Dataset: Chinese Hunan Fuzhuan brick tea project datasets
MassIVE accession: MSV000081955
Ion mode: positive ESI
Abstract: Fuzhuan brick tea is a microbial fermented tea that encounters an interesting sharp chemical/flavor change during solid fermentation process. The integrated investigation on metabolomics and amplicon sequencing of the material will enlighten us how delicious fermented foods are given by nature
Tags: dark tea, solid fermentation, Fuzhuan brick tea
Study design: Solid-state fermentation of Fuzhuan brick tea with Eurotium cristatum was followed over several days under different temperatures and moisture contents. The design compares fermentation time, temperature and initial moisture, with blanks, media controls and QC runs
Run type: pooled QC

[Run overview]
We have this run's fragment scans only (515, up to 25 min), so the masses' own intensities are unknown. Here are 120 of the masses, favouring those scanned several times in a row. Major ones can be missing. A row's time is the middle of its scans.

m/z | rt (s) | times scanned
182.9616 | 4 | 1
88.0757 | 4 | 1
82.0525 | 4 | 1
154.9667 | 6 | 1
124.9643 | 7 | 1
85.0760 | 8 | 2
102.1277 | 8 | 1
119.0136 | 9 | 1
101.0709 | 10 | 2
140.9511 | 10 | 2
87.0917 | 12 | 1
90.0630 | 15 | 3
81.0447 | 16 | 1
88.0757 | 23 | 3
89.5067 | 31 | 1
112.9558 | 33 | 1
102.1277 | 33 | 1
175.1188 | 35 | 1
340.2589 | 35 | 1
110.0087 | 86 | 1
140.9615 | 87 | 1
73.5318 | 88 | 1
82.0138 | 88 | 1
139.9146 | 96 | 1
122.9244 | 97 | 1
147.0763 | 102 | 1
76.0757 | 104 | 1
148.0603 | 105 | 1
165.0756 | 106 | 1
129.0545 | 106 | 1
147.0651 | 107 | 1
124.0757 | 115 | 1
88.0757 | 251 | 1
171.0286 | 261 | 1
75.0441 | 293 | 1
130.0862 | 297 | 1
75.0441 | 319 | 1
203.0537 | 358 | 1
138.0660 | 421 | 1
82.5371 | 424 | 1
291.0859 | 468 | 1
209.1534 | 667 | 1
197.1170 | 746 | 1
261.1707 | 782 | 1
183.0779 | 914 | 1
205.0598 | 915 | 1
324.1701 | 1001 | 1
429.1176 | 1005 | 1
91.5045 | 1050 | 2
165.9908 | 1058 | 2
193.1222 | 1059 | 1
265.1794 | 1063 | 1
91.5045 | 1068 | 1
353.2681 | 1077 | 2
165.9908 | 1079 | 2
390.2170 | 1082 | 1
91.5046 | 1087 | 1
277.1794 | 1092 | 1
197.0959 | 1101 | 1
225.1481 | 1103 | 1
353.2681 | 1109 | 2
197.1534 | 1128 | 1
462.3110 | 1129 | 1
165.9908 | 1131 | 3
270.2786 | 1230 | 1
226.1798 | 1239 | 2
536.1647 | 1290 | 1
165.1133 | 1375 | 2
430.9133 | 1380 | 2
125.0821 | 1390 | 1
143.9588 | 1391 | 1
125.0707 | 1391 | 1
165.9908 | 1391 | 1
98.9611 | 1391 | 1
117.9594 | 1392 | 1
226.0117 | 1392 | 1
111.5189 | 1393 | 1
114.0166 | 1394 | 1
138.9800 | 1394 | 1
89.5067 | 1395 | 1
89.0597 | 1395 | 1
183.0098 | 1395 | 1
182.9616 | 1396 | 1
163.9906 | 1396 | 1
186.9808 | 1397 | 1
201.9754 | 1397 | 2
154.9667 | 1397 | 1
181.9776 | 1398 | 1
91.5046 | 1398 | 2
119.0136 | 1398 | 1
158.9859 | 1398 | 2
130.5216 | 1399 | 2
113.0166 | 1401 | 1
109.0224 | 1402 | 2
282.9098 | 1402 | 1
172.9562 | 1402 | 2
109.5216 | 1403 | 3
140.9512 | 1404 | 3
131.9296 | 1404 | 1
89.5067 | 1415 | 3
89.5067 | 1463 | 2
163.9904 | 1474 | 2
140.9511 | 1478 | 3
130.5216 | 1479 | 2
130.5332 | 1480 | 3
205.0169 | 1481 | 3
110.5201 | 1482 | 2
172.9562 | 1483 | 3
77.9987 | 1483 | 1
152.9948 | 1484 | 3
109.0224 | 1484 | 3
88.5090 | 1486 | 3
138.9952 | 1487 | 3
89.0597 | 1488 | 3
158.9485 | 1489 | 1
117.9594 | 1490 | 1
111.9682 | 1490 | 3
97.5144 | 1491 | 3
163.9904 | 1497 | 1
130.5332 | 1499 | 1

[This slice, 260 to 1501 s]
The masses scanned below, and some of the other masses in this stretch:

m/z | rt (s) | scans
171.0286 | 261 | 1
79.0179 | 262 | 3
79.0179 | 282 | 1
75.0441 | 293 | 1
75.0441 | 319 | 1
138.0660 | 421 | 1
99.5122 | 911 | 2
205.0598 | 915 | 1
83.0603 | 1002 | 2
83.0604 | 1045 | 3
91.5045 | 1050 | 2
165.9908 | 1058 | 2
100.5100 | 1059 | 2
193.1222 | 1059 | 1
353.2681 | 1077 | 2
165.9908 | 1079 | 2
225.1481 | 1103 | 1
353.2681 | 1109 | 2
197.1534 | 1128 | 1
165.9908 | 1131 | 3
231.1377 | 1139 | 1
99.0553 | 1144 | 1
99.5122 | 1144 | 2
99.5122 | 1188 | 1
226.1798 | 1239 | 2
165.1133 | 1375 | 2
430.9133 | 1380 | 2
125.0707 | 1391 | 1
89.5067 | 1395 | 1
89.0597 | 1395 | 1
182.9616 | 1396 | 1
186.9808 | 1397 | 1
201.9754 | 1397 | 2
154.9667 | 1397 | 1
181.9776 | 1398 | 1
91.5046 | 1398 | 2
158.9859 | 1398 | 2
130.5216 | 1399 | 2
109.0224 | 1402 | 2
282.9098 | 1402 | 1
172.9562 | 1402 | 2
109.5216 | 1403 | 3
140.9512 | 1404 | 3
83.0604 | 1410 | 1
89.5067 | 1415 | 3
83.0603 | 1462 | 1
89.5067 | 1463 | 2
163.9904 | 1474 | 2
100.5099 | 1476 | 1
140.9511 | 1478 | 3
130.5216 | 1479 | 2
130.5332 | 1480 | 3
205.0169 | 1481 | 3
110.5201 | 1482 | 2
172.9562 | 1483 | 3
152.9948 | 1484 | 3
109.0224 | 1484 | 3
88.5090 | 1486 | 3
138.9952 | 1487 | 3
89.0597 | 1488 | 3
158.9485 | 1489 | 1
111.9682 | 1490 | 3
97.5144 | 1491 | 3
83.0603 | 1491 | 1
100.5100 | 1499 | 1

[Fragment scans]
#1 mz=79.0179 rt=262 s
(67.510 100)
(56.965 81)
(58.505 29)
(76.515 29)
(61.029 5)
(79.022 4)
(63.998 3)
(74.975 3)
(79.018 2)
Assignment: Ion formula probably C5H3O+. May be an in-source fragment. Much of the strong signal is not assigned to this ion.

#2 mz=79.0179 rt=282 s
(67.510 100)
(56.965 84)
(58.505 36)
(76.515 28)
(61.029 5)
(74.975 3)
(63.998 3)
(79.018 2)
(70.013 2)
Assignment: Ion formula C5H3O+; adduct and structure open. May be an in-source fragment. Much of the strong signal is not assigned to this ion.

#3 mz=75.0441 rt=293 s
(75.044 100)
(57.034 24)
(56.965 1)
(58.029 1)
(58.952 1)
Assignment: C3H7O2+; most likely C3H6O2 as [M+H]+. No structure assigned. Estimated probability 0.98.
Annotated peaks: 57.034 C3H5O+ loss of H2O; 75.044 C3H7O2+ (precursor)
Possible structures (probability): 0.16 propionate, CCC(=O)O as [M+H]+; 0.13 Reuterin, O=CCCO as [M+H]+; 0.11 Hydroxyacetone, CC(=O)CO as [M+H]+; 0.05 Glycerol, OCC(O)CO as [M+H-H2O]+; 0.55 something else

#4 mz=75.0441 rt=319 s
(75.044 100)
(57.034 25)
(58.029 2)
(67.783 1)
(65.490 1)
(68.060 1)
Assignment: C3H7O2+; most likely C3H6O2 as [M+H]+. No structure assigned. Estimated probability 0.97.
Annotated peaks: 57.034 C3H5O+ loss of H2O; 75.044 C3H7O2+ (precursor)
Possible structures (probability): 0.15 propionate, CCC(=O)O as [M+H]+; 0.13 Reuterin, O=CCCO as [M+H]+; 0.11 Hydroxyacetone, CC(=O)CO as [M+H]+; 0.05 Glycerol, OCC(O)CO as [M+H-H2O]+; 0.56 something else

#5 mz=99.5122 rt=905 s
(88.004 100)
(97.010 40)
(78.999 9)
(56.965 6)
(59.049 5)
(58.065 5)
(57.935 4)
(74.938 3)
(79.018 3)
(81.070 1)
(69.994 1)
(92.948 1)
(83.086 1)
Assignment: Unknown.

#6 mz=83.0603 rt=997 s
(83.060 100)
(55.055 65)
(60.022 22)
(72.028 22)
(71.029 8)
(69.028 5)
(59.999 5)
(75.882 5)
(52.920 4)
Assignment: C4H7N2+; most likely C4H6N2 as [M+H]+. No structure assigned.

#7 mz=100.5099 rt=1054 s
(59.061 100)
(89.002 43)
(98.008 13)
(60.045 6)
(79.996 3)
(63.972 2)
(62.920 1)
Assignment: Not annotated.

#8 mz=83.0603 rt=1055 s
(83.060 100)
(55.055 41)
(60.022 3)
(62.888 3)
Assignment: Ion formula C4H7N2+; adduct and structure open.

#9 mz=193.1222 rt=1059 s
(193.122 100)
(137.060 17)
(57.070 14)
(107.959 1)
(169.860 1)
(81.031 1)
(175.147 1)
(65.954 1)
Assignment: C12H17O2+; most likely C12H16O2 as [M+H]+. No structure assigned. Estimated probability 0.80.
Annotated peaks: 57.070 C4H9+ loss of C8H8O2; 137.060 C8H9O2+ loss of C4H8; 193.122 C12H17O2+ (precursor)

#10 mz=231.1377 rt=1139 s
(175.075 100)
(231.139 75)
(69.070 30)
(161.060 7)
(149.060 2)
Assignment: C15H19O2+; most likely C15H18O2 as [M+H]+. No structure assigned. Estimated probability 0.81.
Annotated peaks: 69.070 C5H9+ loss of C10H10O2; 161.060 C10H9O2+ loss of C5H10; 175.075 C11H11O2+ loss of C4H8; 231.139 C15H19O2+ (precursor)

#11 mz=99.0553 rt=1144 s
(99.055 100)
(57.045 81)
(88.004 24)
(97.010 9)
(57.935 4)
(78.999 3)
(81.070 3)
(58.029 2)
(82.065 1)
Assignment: C4H7N2O+; most likely C4H6N2O as [M+H]+. No structure assigned. Estimated probability 0.89.
Annotated peaks: 57.045 C2H5N2+ loss of C2H2O; 99.055 C4H7N2O+ (precursor)
Possible structures for C4H6N2O [M+H]+ (probability): 0.11 3,5-dimethyl-1,2,4-oxadiazole, Cc1noc(C)n1; 0.89 something else

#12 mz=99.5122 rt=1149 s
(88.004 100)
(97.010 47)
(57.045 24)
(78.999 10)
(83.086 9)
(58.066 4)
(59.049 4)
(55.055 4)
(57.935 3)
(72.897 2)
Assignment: No confident match or formula.

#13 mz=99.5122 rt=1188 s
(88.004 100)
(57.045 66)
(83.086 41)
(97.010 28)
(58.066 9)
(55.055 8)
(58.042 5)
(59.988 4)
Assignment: Unknown.

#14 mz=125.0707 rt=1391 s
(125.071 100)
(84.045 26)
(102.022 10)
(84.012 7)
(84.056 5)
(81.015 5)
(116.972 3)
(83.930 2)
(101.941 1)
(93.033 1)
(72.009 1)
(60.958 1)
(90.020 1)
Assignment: Ion formula C6H9N2O+; adduct and structure open.

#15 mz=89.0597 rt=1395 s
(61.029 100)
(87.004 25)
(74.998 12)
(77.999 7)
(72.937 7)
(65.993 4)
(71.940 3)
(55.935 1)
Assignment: C4H9O2+; most likely C4H8O2 as [M+H]+. No structure assigned. Estimated probability 0.72.
Annotated peaks: 61.029 C2H5O2+ loss of C2H4
Possible structures for C4H8O2 [M+H]+ (probability): 0.23 Ethyl acetate, CCOC(C)=O; 0.05 2-methyloxetan-2-ol, CC1(O)CCO1; 0.04 2-methoxy-3-methyloxirane, COC1OC1C; 0.68 something else

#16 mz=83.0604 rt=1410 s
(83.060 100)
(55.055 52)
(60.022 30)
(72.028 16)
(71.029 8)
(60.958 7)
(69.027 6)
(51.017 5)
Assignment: C4H7N2+; most likely C4H6N2 as [M+H]+. No structure assigned.

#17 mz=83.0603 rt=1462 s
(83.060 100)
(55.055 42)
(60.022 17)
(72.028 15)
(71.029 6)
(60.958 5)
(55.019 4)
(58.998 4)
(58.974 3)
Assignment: C4H7N2+; most likely C4H6N2 as [M+H]+. No structure assigned.

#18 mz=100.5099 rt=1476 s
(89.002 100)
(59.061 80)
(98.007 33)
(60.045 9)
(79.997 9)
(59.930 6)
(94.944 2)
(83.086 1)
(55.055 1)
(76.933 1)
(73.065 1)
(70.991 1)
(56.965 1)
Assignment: No confident match or formula.

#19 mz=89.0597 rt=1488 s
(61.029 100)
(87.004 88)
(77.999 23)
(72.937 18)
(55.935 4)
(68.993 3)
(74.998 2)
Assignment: C4H9O2+; most likely C4H8O2 as [M+H]+. No structure assigned. Much of the strong signal is not assigned to this ion.

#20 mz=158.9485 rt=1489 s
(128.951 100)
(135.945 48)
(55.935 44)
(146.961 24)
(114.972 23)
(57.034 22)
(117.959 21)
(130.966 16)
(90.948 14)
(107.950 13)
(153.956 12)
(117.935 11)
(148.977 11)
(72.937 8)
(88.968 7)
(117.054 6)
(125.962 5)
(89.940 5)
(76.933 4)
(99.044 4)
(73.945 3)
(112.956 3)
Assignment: Reads as inorganic or metal-containing ion. Estimated probability 0.80.

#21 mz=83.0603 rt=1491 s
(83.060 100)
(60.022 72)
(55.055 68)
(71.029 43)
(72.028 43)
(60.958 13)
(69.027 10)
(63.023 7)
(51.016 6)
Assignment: C4H7N2+; most likely C4H6N2 as [M+H]+. No structure assigned.

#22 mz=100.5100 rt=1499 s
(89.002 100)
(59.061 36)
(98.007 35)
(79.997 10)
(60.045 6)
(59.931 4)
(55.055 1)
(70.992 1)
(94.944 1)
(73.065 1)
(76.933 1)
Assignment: No confident match or formula.

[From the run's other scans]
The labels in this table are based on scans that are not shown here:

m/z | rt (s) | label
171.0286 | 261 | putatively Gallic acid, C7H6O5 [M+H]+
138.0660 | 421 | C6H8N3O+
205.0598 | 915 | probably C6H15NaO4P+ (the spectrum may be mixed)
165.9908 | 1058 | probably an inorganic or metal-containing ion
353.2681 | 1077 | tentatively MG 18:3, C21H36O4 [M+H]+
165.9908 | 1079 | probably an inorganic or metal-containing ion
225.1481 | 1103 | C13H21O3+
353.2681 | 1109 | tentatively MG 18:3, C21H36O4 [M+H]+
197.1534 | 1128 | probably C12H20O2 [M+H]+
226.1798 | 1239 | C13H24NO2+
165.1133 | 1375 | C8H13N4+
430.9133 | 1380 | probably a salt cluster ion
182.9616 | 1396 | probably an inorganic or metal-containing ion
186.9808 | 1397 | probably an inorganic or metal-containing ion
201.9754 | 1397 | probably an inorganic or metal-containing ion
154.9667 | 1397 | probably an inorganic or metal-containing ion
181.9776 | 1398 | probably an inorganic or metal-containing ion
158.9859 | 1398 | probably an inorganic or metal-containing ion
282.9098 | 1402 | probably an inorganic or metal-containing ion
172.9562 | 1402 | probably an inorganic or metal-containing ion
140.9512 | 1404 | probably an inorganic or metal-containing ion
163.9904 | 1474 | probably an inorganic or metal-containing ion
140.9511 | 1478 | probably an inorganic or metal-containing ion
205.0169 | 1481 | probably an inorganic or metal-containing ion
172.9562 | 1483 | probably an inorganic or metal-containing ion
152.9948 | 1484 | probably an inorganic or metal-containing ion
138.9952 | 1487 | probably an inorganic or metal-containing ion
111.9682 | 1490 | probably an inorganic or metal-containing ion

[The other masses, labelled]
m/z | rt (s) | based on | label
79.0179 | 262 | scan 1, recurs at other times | tentatively C5H3O+ (the spectrum may be mixed) (perhaps background, or a peak's tail)
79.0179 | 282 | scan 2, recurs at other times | probably C5H3O+ (the spectrum may be mixed) (perhaps background, or a peak's tail)
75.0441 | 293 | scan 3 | probably C3H6O2 [M+H]+
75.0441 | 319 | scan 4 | probably C3H6O2 [M+H]+
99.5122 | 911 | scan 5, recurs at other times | unknown (perhaps background, or a peak's tail)
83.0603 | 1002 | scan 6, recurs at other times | probably C4H6N2 [M+H]+ (perhaps background, or a peak's tail)
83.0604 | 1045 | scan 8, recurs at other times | probably C4H7N2+ (perhaps background, or a peak's tail)
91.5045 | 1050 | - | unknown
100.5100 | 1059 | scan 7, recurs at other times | unknown (perhaps background, or a peak's tail)
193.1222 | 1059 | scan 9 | probably C12H16O2 [M+H]+
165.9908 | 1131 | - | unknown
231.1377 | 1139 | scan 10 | probably C15H18O2 [M+H]+
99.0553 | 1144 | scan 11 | probably C4H6N2O [M+H]+
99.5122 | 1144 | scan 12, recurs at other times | unknown (perhaps background, or a peak's tail)
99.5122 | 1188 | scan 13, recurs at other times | unknown (perhaps background, or a peak's tail)
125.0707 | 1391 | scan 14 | probably C6H9N2O+
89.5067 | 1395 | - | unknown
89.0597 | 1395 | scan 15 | probably C4H8O2 [M+H]+
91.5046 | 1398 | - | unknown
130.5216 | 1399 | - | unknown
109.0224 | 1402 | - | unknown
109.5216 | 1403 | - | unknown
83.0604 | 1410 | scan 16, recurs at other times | probably C4H6N2 [M+H]+ (perhaps background, or a peak's tail)
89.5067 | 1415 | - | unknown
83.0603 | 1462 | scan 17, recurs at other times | probably C4H6N2 [M+H]+ (perhaps background, or a peak's tail)
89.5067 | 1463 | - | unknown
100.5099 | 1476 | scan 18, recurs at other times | unknown (perhaps background, or a peak's tail)
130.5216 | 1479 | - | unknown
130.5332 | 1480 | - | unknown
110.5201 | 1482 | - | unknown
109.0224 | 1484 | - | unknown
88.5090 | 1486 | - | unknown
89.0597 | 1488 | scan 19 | probably C4H8O2 [M+H]+ (the spectrum may be mixed)
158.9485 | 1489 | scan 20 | probably an inorganic or metal-containing ion
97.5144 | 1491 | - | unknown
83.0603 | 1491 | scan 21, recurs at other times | probably C4H6N2 [M+H]+ (perhaps background, or a peak's tail)
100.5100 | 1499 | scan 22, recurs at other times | unknown (perhaps background, or a peak's tail)